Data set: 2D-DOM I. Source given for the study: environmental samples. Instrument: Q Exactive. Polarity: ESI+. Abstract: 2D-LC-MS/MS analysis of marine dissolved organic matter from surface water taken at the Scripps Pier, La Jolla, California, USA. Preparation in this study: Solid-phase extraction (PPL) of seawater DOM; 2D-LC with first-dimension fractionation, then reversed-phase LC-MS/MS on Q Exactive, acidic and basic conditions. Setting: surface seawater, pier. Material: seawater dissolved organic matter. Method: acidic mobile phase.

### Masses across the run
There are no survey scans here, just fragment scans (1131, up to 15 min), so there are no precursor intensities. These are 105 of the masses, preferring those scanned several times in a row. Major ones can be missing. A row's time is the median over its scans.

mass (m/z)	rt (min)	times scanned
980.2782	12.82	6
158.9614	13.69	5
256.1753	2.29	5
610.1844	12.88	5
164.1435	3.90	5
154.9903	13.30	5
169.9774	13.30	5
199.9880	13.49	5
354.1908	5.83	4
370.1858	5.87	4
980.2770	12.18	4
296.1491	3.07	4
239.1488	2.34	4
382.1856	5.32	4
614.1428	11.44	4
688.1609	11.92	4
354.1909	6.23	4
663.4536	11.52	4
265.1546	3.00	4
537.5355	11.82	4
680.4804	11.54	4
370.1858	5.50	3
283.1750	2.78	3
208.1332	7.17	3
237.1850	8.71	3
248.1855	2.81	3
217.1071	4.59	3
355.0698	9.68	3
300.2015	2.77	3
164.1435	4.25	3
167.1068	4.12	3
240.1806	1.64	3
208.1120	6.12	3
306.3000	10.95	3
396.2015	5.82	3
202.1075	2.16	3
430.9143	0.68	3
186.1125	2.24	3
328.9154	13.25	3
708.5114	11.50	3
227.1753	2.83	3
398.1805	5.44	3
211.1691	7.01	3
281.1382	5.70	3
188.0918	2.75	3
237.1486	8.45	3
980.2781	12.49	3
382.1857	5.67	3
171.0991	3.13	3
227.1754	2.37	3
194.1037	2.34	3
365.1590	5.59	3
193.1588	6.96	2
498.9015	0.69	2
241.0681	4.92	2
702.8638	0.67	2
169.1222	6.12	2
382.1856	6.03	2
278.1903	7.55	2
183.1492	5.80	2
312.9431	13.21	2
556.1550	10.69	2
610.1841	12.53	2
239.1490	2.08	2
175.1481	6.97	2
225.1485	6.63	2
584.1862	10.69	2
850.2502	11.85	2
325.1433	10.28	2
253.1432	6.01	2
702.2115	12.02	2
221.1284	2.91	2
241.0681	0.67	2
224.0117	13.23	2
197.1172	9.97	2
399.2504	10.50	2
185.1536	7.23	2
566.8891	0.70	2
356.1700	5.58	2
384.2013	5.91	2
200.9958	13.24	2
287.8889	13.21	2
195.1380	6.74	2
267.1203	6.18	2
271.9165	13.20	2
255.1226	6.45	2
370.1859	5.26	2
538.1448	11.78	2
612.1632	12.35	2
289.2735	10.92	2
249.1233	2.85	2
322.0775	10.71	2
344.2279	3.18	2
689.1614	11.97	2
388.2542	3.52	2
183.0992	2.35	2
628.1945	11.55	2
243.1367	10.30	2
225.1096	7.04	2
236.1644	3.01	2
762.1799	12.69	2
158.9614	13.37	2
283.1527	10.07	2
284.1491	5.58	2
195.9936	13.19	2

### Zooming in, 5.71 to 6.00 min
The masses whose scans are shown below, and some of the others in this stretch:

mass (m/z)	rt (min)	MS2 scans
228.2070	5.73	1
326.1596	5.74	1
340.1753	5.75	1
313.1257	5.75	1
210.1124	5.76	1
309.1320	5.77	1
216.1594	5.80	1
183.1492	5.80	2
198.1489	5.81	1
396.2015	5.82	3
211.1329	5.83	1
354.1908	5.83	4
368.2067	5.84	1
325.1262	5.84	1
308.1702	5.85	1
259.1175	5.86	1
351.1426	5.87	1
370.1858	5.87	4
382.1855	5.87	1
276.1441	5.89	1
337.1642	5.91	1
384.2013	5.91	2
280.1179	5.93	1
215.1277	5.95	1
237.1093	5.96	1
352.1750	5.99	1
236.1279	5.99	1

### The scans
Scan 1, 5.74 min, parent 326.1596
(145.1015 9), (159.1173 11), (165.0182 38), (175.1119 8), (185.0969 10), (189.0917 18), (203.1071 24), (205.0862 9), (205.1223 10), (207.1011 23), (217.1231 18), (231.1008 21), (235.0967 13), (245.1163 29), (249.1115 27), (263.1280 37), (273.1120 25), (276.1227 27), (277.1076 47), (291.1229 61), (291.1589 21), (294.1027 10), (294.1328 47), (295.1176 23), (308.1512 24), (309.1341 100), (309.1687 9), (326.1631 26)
Ion C16H24NO6+, likely [M+NH4]+ of C16H20O6; structure open. Confidence 0.92.
Peak formulas, by exact mass:
  326.1631: C16H24NO6+ (precursor)
  309.1341: C16H21O6+ (loss of NH3)
  295.1176: C15H19O6+ (loss of CH5N)
  291.1229: C16H19O5+ (loss of H2O + NH3)
  277.1076: C15H17O5+
  273.1120: C16H17O4+ (loss of 2 H2O + NH3)
  263.1280: C15H19O4+ (loss of CH5NO2)
  235.0967: C13H15O4+ (loss of C3H9NO2)
  217.1231: C14H17O2+ (loss of C2H7NO4)
  205.1223: C13H17O2+ (loss of C3H7NO4)
  205.0862: C12H13O3+ (loss of C4H11NO3)
  203.1071: C13H15O2+ (loss of C3H9NO4)
  189.0917: C12H13O2+ (loss of C4H11NO4)
  185.0969: C13H13O+
  175.1119: C12H15O+ (loss of C4H9NO5)
  165.0182: C8H5O4+ (loss of C8H19NO2)
  159.1173: C12H15+ (loss of C4H9NO6)
  145.1015: C11H13+ (loss of C5H11NO6)

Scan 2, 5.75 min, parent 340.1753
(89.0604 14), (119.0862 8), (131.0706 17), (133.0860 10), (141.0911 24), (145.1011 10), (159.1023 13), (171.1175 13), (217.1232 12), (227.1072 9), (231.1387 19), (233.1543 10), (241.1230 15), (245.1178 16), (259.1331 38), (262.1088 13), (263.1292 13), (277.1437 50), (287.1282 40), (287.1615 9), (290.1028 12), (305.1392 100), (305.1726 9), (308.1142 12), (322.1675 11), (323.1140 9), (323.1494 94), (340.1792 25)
Ion formula C17H26NO6+; adduct and structure open. Confidence 1.00.
Peak formulas, by exact mass:
  340.1792: C17H26NO6+ (precursor)
  323.1494: C17H23O6+ (loss of NH3)
  305.1392: C17H21O5+ (loss of H2O + NH3)
  287.1282: C17H19O4+ (loss of 2 H2O + NH3)
  277.1437: C16H21O4+ (loss of CH5NO2)
  263.1292: C15H19O4+ (loss of C2H7NO2)
  262.1088: C14H16NO4+
  259.1331: C16H19O3+
  245.1178: C15H17O3+
  241.1230: C16H17O2+
  233.1543: C15H21O2+ (loss of C2H5NO4)
  231.1387: C15H19O2+ (loss of C2H7NO4)
  227.1072: C15H15O2+
  217.1232: C14H17O2+ (loss of C3H9NO4)
  171.1175: C13H15+ (loss of C4H11NO6)
  159.1023: C8H15O3+ (loss of C9H11NO3)
  145.1011: C11H13+ (loss of C6H13NO6)
  141.0911: C8H13O2+ (loss of C9H13NO4)
  133.0860: C6H13O3+
  131.0706: C6H11O3+
  119.0862: C9H11+
  89.0604: C4H9O2+

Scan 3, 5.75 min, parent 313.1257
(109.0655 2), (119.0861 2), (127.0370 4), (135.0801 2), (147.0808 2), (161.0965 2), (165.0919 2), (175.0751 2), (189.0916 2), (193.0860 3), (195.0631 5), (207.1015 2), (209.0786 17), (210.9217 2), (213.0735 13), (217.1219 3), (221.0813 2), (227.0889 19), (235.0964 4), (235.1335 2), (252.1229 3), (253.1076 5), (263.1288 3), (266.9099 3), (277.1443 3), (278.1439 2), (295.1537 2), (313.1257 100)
Ion formula probably C13H22NaO7+. Confidence 0.82.
Chance of each structure for C13H22O7 [M+Na]+:
  19% COC(=O)CC(C)OC(=O)CC(C)OC(=O)CC(C)O
  81% something else
Peak formulas, by exact mass:
  313.1257: C13H22NaO7+ (precursor)
  253.1076: C13H17O5+
  235.0964: C13H15O4+
  227.0889: C9H16NaO5+ (loss of C4H6O2)
  221.0813: C12H13O4+
  213.0735: C8H14NaO5+ (loss of C5H8O2)
  209.0786: C9H14NaO4+ (loss of C4H8O3)
  207.1015: C12H15O3+
  195.0631: C8H12NaO4+ (loss of C5H10O3)
  193.0860: C11H13O3+
  189.0916: C12H13O2+
  175.0751: C11H11O2+
  165.0919: C10H13O2+
  161.0965: C11H13O+
  147.0808: C10H11O+
  135.0801: C9H11O+
  127.0370: C4H8NaO3+ (loss of C9H14O4)
  119.0861: C9H11+
  109.0655: C7H9O+

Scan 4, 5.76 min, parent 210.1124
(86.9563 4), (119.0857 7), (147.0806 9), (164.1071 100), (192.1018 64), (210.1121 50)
Ion C11H16NO3+, likely [M+H]+ of C11H15NO3; structure open. Confidence 0.83.
Peak formulas, by exact mass:
  210.1121: C11H16NO3+ (precursor)
  192.1018: C11H14NO2+ (loss of H2O)
  164.1071: C10H14NO+ (loss of CH2O2)
  147.0806: C10H11O+ (loss of CH5NO2)
  119.0857: C9H11+ (loss of C2H5NO3)

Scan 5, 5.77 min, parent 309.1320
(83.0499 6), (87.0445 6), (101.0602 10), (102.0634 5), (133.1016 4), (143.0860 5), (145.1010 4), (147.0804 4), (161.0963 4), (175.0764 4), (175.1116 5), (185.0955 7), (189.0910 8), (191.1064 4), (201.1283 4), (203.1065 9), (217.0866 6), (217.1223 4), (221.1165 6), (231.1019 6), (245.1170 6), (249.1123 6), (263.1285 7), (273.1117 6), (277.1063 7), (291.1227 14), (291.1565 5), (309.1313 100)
Comes out with scan 1, and together they fit one molecule, C16H20O6, as [M+NH4]+ there and [M+H]+ here. Without that clue: Neutral losses: H2O to 291.1227, CH4O to 277.1063, C2H4O2 to 249.1123, CH2O2 + H2O to 245.1170. Small ions: 147.0804 C10H11O+, 143.0860 C11H11+, 133.1016 C10H13+, 101.0602 C5H9O2+, 87.0445 C4H7O2+. Tentative formulas, best first: C11H22ClN4O4+ 0.09. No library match.

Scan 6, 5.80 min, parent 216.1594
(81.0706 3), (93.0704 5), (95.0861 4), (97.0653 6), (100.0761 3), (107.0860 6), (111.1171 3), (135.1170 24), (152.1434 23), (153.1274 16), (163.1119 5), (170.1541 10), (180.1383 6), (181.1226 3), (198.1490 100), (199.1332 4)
Ion C11H22NO3+, likely [M+H]+ of C11H21NO3; structure open. Confidence 1.00.
Chance of each structure for C11H21NO3 [M+H]+:
  19% 11-amino-11-oxoundecanoic acid, NC(=O)CCCCCCCCCC(=O)O (in silico)
  3% 11-amino-2-oxoundecanoic acid, NCCCCCCCCCC(=O)C(=O)O
  78% something else
Peak formulas, by exact mass:
  198.1490: C11H20NO2+ (loss of H2O)
  180.1383: C11H18NO+ (loss of 2 H2O)
  170.1541: C10H20NO+ (loss of CH2O2)
  163.1119: C11H15O+ (loss of 2 H2O + NH3)
  153.1274: C10H17O+ (loss of CH5NO2)
  152.1434: C10H18N+ (loss of CH2O2 + H2O)
  135.1170: C10H15+
  107.0860: C8H11+
  97.0653: C6H9O+ (loss of C5H13NO2)
  95.0861: C7H11+ (loss of C4H11NO3)
  93.0704: C7H9+

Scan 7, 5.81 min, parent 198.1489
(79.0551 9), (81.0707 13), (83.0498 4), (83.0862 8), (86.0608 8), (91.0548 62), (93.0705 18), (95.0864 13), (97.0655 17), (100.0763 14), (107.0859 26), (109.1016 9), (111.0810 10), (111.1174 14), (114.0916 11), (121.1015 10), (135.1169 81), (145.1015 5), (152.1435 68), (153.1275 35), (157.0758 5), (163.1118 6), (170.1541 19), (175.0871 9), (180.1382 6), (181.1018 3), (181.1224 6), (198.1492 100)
Comes out with scan 6, and the two masses fit one molecule, C11H21NO3, as [M+H]+ there and [M+H-H2O]+ here. That would make the ion C11H20NO2+.
Peak formulas, by exact mass:
  198.1492: C11H20NO2+ (precursor)
  181.1224: C11H17O2+ (loss of NH3)
  180.1382: C11H18NO+ (loss of H2O)
  170.1541: C10H20NO+ (loss of CO)
  163.1118: C11H15O+ (loss of H2O + NH3)
  153.1275: C10H17O+ (loss of CH3NO)
  152.1435: C10H18N+ (loss of CH2O2)
  145.1015: C11H13+ (loss of 2 H2O + NH3)
  135.1169: C10H15+ (loss of CH5NO2)
  121.1015: C9H13+ (loss of C2H7NO2)
  114.0916: C6H12NO+ (loss of C5H8O)
  111.1174: C8H15+ (loss of C3H5NO2)
  111.0810: C7H11O+ (loss of C4H9NO)
  109.1016: C8H13+ (loss of C3H7NO2)
  107.0859: C8H11+ (loss of C3H9NO2)
  100.0763: C5H10NO+ (loss of C6H10O)
  97.0655: C6H9O+ (loss of C5H11NO)
  95.0864: C7H11+ (loss of C4H9NO2)
  93.0705: C7H9+ (loss of C4H11NO2)
  91.0548: C7H7+
  86.0608: C4H8NO+ (loss of C7H12O)
  83.0862: C6H11+ (loss of C5H9NO2)
  83.0498: C5H7O+ (loss of C6H13NO)
  81.0707: C6H9+ (loss of C5H11NO2)
  79.0551: C6H7+ (loss of C5H13NO2)

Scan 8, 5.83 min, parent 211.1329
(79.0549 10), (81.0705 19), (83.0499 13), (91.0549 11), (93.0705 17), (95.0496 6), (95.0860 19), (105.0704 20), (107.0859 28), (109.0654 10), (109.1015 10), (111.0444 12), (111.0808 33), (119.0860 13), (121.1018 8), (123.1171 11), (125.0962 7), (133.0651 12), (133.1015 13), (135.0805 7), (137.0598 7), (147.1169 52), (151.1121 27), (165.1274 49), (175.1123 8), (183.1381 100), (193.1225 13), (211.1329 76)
Ion formula C12H19O3+; adduct and structure open. Confidence 1.00.
Peak formulas, by exact mass:
  211.1329: C12H19O3+ (precursor)
  193.1225: C12H17O2+ (loss of H2O)
  183.1381: C11H19O2+ (loss of CO)
  175.1123: C12H15O+ (loss of 2 H2O)
  165.1274: C11H17O+ (loss of CH2O2)
  151.1121: C10H15O+ (loss of C2H4O2)
  147.1169: C11H15+ (loss of CH2O2 + H2O)
  137.0598: C8H9O2+ (loss of C4H10O)
  135.0805: C9H11O+ (loss of C3H8O2)
  133.1015: C10H13+ (loss of C2H6O3)
  133.0651: C9H9O+
  125.0962: C8H13O+ (loss of C4H6O2)
  123.1171: C9H15+ (loss of C3H4O3)
  121.1018: C9H13+ (loss of C3H6O3)
  119.0860: C9H11+ (loss of C3H8O3)
  111.0808: C7H11O+ (loss of C5H8O2)
  111.0444: C6H7O2+ (loss of C6H12O)
  109.1015: C8H13+ (loss of C4H6O3)
  109.0654: C7H9O+ (loss of C5H10O2)
  107.0859: C8H11+ (loss of C4H8O3)
  105.0704: C8H9+ (loss of C4H10O3)
  95.0860: C7H11+ (loss of C5H8O3)
  95.0496: C6H7O+ (loss of C6H12O2)
  93.0705: C7H9+ (loss of C5H10O3)
  91.0549: C7H7+ (loss of C5H12O3)
  83.0499: C5H7O+ (loss of C7H12O2)
  81.0705: C6H9+ (loss of C6H10O3)
  79.0549: C6H7+ (loss of C6H12O3)

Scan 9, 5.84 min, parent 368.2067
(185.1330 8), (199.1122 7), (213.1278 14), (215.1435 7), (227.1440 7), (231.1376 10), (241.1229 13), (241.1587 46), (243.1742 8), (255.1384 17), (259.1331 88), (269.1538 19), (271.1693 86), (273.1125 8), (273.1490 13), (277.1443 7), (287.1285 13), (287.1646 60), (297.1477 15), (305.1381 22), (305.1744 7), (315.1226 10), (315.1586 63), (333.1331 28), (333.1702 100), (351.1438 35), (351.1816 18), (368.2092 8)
Ion C19H30NO6+, likely [M+NH4]+ of C19H26O6; structure open. Confidence 0.98.
Peak formulas, by exact mass:
  368.2092: C19H30NO6+ (precursor)
  351.1816: C19H27O6+ (loss of NH3)
  333.1702: C19H25O5+ (loss of H2O + NH3)
  287.1646: C18H23O3+
  287.1285: C17H19O4+
  277.1443: C16H21O4+ (loss of C3H9NO2)
  273.1490: C17H21O3+
  273.1125: C16H17O4+
  271.1693: C18H23O2+
  269.1538: C18H21O2+
  259.1331: C16H19O3+
  255.1384: C17H19O2+
  243.1742: C17H23O+ (loss of C2H7NO5)
  241.1587: C17H21O+
  241.1229: C16H17O2+
  231.1376: C15H19O2+ (loss of C4H11NO4)
  227.1440: C16H19O+
  215.1435: C15H19O+ (loss of C4H11NO5)
  199.1122: C14H15O+
  185.1330: C14H17+ (loss of C5H13NO6)

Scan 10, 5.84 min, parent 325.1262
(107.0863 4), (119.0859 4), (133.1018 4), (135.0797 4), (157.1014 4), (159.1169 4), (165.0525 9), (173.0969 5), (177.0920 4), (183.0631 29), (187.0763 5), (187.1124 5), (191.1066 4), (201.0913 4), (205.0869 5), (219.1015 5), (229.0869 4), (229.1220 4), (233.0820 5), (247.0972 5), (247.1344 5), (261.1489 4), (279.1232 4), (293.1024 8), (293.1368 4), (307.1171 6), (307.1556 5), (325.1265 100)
Ion formula probably C14H22NaO7+. Another ion of the same compound would help confirm this. Confidence 0.79.
Peak formulas, by exact mass:
  325.1265: C14H22NaO7+ (precursor)
  247.0972: C14H15O4+
  233.0820: C13H13O4+
  229.0869: C14H13O3+
  219.1015: C13H15O3+
  205.0869: C12H13O3+
  201.0913: C13H13O2+
  191.1066: C12H15O2+
  187.1124: C13H15O+
  187.0763: C12H11O2+
  183.0631: C7H12NaO4+ (loss of C7H10O3)
  177.0920: C11H13O2+
  173.0969: C12H13O+
  165.0525: C7H10NaO3+ (loss of C7H12O4)
  159.1169: C12H15+
  157.1014: C12H13+
  133.1018: C10H13+ (loss of C4H9NaO7)
  119.0859: C9H11+
  107.0863: C8H11+

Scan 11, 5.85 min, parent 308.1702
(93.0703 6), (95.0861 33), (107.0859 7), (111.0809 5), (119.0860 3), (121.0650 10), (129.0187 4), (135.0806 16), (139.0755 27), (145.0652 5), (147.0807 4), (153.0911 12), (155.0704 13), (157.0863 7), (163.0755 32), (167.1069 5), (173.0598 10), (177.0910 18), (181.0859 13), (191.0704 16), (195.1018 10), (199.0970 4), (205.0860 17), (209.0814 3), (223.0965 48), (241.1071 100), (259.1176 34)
Ion formula probably C13H26NO7+. Confidence 0.83.
Peak formulas, by exact mass:
  259.1176: C12H19O6+
  241.1071: C12H17O5+
  223.0965: C12H15O4+
  205.0860: C12H13O3+
  199.0970: C10H15O4+
  195.1018: C11H15O3+
  191.0704: C11H11O3+
  181.0859: C10H13O3+
  177.0910: C11H13O2+
  167.1069: C10H15O2+
  163.0755: C10H11O2+
  157.0863: C8H13O3+ (loss of C5H13NO4)
  155.0704: C8H11O3+
  153.0911: C9H13O2+
  145.0652: C10H9O+
  139.0755: C8H11O2+
  135.0806: C9H11O+
  129.0187: C5H5O4+
  121.0650: C8H9O+
  111.0809: C7H11O+ (loss of C6H15NO6)
  107.0859: C8H11+
  95.0861: C7H11+
  93.0703: C7H9+

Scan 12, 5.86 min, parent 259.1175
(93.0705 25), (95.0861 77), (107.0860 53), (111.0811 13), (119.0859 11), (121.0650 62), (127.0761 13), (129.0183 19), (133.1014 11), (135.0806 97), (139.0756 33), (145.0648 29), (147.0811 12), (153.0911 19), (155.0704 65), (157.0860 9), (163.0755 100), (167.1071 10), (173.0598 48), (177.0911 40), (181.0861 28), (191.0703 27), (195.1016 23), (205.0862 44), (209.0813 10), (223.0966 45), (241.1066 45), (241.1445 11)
Ion formula C12H19O6+; adduct and structure open. Confidence 0.99.
Peak formulas, by exact mass:
  223.0966: C12H15O4+ (loss of 2 H2O)
  209.0813: C11H13O4+
  205.0862: C12H13O3+ (loss of 3 H2O)
  195.1016: C11H15O3+ (loss of CH2O2 + H2O)
  191.0703: C11H11O3+
  181.0861: C10H13O3+ (loss of C2H6O3)
  177.0911: C11H13O2+
  173.0598: C11H9O2+
  167.1071: C10H15O2+ (loss of C2H4O4)
  163.0755: C10H11O2+
  157.0860: C8H13O3+ (loss of C4H6O3)
  155.0704: C8H11O3+ (loss of C4H8O3)
  153.0911: C9H13O2+ (loss of C3H6O4)
  147.0811: C10H11O+
  145.0648: C10H9O+
  139.0756: C8H11O2+ (loss of C4H8O4)
  135.0806: C9H11O+ (loss of C3H8O5)
  133.1014: C10H13+ (loss of C2H6O6)
  129.0183: C5H5O4+ (loss of C7H14O2)
  127.0761: C7H11O2+ (loss of C5H8O4)
  121.0650: C8H9O+ (loss of C4H10O5)
  119.0859: C9H11+ (loss of C3H8O6)
  111.0811: C7H11O+ (loss of C5H8O5)
  107.0860: C8H11+ (loss of C4H8O6)
  95.0861: C7H11+ (loss of C5H8O6)
  93.0705: C7H9+ (loss of C5H10O6)

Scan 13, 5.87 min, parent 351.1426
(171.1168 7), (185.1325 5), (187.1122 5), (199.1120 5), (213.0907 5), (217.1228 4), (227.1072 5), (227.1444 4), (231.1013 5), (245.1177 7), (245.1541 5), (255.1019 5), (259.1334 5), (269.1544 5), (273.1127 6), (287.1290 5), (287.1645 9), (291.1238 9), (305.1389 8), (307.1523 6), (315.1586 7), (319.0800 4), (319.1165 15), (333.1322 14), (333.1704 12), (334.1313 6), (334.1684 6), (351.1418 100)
Neutral losses: H2O to 333.1322, CH4O to 319.1165, CH2O2 to 305.1389. Small ions: 171.1168 C13H15+. No confident formula. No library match.

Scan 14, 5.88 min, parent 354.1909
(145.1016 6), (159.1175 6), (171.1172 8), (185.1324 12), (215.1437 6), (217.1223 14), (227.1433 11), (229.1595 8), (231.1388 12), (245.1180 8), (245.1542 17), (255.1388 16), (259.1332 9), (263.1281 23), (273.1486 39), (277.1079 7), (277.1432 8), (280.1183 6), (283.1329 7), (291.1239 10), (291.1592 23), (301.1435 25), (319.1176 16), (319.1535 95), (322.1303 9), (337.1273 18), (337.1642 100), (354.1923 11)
Ion C18H28NO6+, likely [M+NH4]+ of C18H24O6; structure open.

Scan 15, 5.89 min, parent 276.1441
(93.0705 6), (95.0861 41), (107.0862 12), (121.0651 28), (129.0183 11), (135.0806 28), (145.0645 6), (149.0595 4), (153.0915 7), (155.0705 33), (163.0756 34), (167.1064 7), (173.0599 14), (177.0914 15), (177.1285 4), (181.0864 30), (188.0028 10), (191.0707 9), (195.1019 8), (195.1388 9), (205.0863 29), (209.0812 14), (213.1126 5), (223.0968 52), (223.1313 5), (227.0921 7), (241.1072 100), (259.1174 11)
Ion formula C12H22NO6+; adduct and structure open. Confidence 1.00.
Peak formulas, by exact mass:
  259.1174: C12H19O6+ (loss of NH3)
  241.1072: C12H17O5+ (loss of H2O + NH3)
  227.0921: C11H15O5+
  223.0968: C12H15O4+ (loss of 2 H2O + NH3)
  213.1126: C11H17O4+ (loss of CH5NO2)
  209.0812: C11H13O4+
  205.0863: C12H13O3+
  195.1019: C11H15O3+
  191.0707: C11H11O3+
  181.0864: C10H13O3+
  177.0914: C11H13O2+
  173.0599: C11H9O2+
  167.1064: C10H15O2+ (loss of C2H7NO4)
  163.0756: C10H11O2+
  155.0705: C8H11O3+ (loss of C4H11NO3)
  153.0915: C9H13O2+ (loss of C3H9NO4)
  149.0595: C9H9O2+
  145.0645: C10H9O+
  135.0806: C9H11O+
  129.0183: C5H5O4+ (loss of C7H17NO2)
  121.0651: C8H9O+
  107.0862: C8H11+ (loss of C4H11NO6)
  95.0861: C7H11+ (loss of C5H11NO6)
  93.0705: C7H9+ (loss of C5H13NO6)

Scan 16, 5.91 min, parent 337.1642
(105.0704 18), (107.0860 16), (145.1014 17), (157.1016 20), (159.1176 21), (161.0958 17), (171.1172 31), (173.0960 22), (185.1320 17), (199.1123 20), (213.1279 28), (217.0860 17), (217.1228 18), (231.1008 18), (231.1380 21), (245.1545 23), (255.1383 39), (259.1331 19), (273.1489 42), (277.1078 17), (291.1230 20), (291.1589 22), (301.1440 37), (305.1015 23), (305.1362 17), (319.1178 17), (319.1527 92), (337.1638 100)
Elutes with scan 14, and the two masses fit one molecule, C18H24O6, as [M+NH4]+ there and [M+H]+ here. The ion is then C18H25O6+.
Peak formulas, by exact mass:
  337.1638: C18H25O6+ (precursor)
  301.1440: C18H21O4+ (loss of 2 H2O)
  291.1589: C17H23O4+ (loss of CH2O2)
  291.1230: C16H19O5+ (loss of C2H6O)
  277.1078: C15H17O5+ (loss of C3H8O)
  273.1489: C17H21O3+ (loss of CH2O2 + H2O)
  259.1331: C16H19O3+ (loss of C2H6O3)
  255.1383: C17H19O2+
  245.1545: C16H21O2+ (loss of C2H4O4)
  231.1380: C15H19O2+ (loss of C3H6O4)
  217.1228: C14H17O2+ (loss of C4H8O4)
  217.0860: C13H13O3+ (loss of C5H12O3)
  213.1279: C15H17O+ (loss of C3H8O5)
  199.1123: C14H15O+ (loss of C4H10O5)
  185.1320: C14H17+ (loss of C4H8O6)
  173.0960: C12H13O+ (loss of C6H12O5)
  171.1172: C13H15+ (loss of C5H10O6)
  161.0958: C11H13O+ (loss of C7H12O5)
  159.1176: C12H15+ (loss of C6H10O6)
  157.1016: C12H13+ (loss of C6H12O6)
  145.1014: C11H13+ (loss of C7H12O6)
  107.0860: C8H11+
  105.0704: C8H9+

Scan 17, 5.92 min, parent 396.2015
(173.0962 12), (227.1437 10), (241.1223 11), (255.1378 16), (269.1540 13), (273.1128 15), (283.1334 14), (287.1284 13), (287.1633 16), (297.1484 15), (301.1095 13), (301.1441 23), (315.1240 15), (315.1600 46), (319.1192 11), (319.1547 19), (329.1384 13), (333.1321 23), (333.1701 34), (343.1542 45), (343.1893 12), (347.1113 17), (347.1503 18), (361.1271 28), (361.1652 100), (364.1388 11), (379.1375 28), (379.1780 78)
Ion C20H30NO7+, likely [M+NH4]+ of C20H26O7; structure open. Confidence 0.96.
Peak formulas, by exact mass:
  361.1652: C20H25O6+ (loss of H2O + NH3)
  347.1503: C19H23O6+
  343.1542: C20H23O5+ (loss of 2 H2O + NH3)
  333.1701: C19H25O5+ (loss of CH5NO2)
  329.1384: C19H21O5+
  319.1547: C18H23O5+ (loss of C2H7NO2)
  319.1192: C17H19O6+
  315.1600: C19H23O4+
  315.1240: C18H19O5+
  301.1441: C18H21O4+
  297.1484: C19H21O3+
  287.1284: C17H19O4+
  283.1334: C18H19O3+
  269.1540: C18H21O2+
  255.1378: C17H19O2+
  227.1437: C16H19O+ (loss of C4H11NO6)
  173.0962: C12H13O+

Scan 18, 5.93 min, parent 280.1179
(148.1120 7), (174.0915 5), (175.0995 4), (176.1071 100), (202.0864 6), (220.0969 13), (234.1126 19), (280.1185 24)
Ion C14H18NO5+, likely [M+H]+ of C14H17NO5; structure open. Confidence 0.73. Likely class: Carboxylic acids and derivatives.
Peak formulas, by exact mass:
  280.1185: C14H18NO5+ (precursor)
  234.1126: C13H16NO3+ (loss of CH2O2)
  220.0969: C12H14NO3+ (loss of C2H4O2)
  202.0864: C12H12NO2+ (loss of C2H6O3)
  176.1071: C11H14NO+ (loss of C3H4O4)
  174.0915: C11H12NO+ (loss of C3H6O4)
  148.1120: C10H14N+ (loss of C4H4O5)

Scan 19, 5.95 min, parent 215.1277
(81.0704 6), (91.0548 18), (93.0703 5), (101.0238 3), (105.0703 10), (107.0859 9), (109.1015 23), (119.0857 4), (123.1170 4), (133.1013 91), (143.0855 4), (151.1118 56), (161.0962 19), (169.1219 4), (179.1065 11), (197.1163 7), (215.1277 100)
A weak lead: FA 11:2;O2, C11H18O4, [M+H]+. Confidence 0.61.
Peak formulas, by exact mass:
  215.1277: C11H19O4+ (precursor)
  179.1065: C11H15O2+ (loss of 2 H2O)
  161.0962: C11H13O+ (loss of 3 H2O)
  151.1118: C10H15O+ (loss of CH2O2 + H2O)
  143.0855: C11H11+
  133.1013: C10H13+
  123.1170: C9H15+ (loss of C2H4O4)
  119.0857: C9H11+
  109.1015: C8H13+ (loss of C3H6O4)
  107.0859: C8H11+ (loss of C3H8O4)
  105.0703: C8H9+
  93.0703: C7H9+ (loss of C4H10O4)
  91.0548: C7H7+
  81.0704: C6H9+ (loss of C5H10O4)

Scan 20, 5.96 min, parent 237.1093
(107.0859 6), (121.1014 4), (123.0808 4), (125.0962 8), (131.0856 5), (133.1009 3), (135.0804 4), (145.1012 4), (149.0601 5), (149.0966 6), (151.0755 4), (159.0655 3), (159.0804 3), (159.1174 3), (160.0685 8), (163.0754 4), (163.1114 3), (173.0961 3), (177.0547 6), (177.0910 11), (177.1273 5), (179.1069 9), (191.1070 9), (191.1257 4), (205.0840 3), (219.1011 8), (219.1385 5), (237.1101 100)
Comes out with scan 19, and the two masses fit one molecule, C11H18O4, as [M+H]+ there and [M+Na]+ here. A weak lead: FA 11:2;O2, C11H18O4, [M+Na]+. Another ion of the same compound would help confirm this. Confidence 0.54.
Peak formulas, by exact mass:
  237.1101: C11H18NaO4+ (precursor)
  205.0840: C10H14NaO3+ (loss of CH4O)
  179.1069: C11H15O2+
  177.0910: C11H13O2+
  163.1114: C11H15O+
  163.0754: C10H11O2+
  159.0804: C11H11O+
  159.0655: C7H11O4+ (loss of C4H7Na)
  151.0755: C9H11O2+
  149.0966: C10H13O+
  149.0601: C9H9O2+
  145.1012: C11H13+
  135.0804: C9H11O+
  133.1009: C10H13+
  131.0856: C10H11+
  125.0962: C8H13O+ (loss of C3H5NaO3)
  123.0808: C8H11O+ (loss of C3H7NaO3)
  121.1014: C9H13+ (loss of C2H5NaO4)
  107.0859: C8H11+ (loss of C3H7NaO4)

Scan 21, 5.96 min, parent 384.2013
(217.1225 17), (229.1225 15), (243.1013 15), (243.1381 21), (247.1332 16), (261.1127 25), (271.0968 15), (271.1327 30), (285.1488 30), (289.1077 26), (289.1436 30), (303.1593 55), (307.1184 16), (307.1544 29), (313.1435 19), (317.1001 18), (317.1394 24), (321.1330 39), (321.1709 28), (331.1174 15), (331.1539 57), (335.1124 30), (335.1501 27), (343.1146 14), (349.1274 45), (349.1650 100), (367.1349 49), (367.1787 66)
Ion C19H30NO7+, likely [M+NH4]+ of C19H26O7; structure open. Confidence 0.96.
Peak formulas, by exact mass:
  349.1650: C19H25O6+ (loss of H2O + NH3)
  335.1501: C18H23O6+
  331.1539: C19H23O5+ (loss of 2 H2O + NH3)
  321.1709: C18H25O5+ (loss of CH5NO2)
  317.1394: C18H21O5+
  313.1435: C19H21O4+
  307.1544: C17H23O5+ (loss of C2H7NO2)
  307.1184: C16H19O6+
  303.1593: C18H23O4+
  289.1436: C17H21O4+
  289.1077: C16H17O5+
  285.1488: C18H21O3+
  271.1327: C17H19O3+
  271.0968: C16H15O4+
  247.1332: C15H19O3+ (loss of C4H11NO4)
  243.1381: C16H19O2+
  217.1225: C14H17O2+ (loss of C5H13NO5)

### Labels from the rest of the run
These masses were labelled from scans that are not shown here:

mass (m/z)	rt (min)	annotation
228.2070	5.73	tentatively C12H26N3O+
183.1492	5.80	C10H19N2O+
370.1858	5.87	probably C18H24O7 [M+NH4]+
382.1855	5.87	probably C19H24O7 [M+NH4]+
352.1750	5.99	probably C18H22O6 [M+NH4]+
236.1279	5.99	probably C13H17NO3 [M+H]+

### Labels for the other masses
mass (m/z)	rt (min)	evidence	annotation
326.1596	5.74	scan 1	probably C16H20O6 [M+NH4]+
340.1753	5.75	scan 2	C17H26NO6+
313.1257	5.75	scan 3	tentatively C13H22NaO7+
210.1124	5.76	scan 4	probably C11H15NO3 [M+H]+
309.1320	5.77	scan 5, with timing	probably [M+H]+ of the molecule that gives 326.1596 (C16H20O6)
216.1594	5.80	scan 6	probably C11H21NO3 [M+H]+
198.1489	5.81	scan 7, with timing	probably [M+H-H2O]+ of the molecule that gives 216.1594 (C11H21NO3)
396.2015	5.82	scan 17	probably C20H26O7 [M+NH4]+
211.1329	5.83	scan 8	C12H19O3+
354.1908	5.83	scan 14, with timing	probably [M+NH4]+ of the molecule that gives 337.1642 (C18H24O6)
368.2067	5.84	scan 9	probably C19H26O6 [M+NH4]+
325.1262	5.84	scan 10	tentatively C14H22NaO7+
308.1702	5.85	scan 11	tentatively C13H26NO7+
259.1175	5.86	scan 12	C12H19O6+
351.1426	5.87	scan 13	not assigned
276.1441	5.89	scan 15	C12H22NO6+
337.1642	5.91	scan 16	probably C18H24O6 [M+H]+
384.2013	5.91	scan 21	probably C19H26O7 [M+NH4]+
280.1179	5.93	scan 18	probably C14H17NO5 [M+H]+
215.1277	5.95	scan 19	tentatively FA 11:2;O2, C11H18O4 [M+H]+
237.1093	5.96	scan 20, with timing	probably [M+Na]+ of the molecule that gives 215.1277 (tentatively FA 11:2;O2)

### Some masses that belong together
- At 5.74 min, 2 masses probably come from one molecule, C16H20O6: 326.1596 [M+NH4]+ and 309.1320 [M+H]+.
- At 5.80 min, 2 masses probably come from one molecule, C11H21NO3: 216.1594 [M+H]+ and 198.1489 [M+H-H2O]+.
- At 5.91 min, 2 masses probably come from one molecule, C18H24O6: 337.1642 [M+H]+ and 354.1908 [M+NH4]+.
- At 5.95 min, 2 masses probably come from one molecule, tentatively FA 11:2;O2 (C11H18O4): 215.1277 [M+H]+ and 237.1093 [M+Na]+.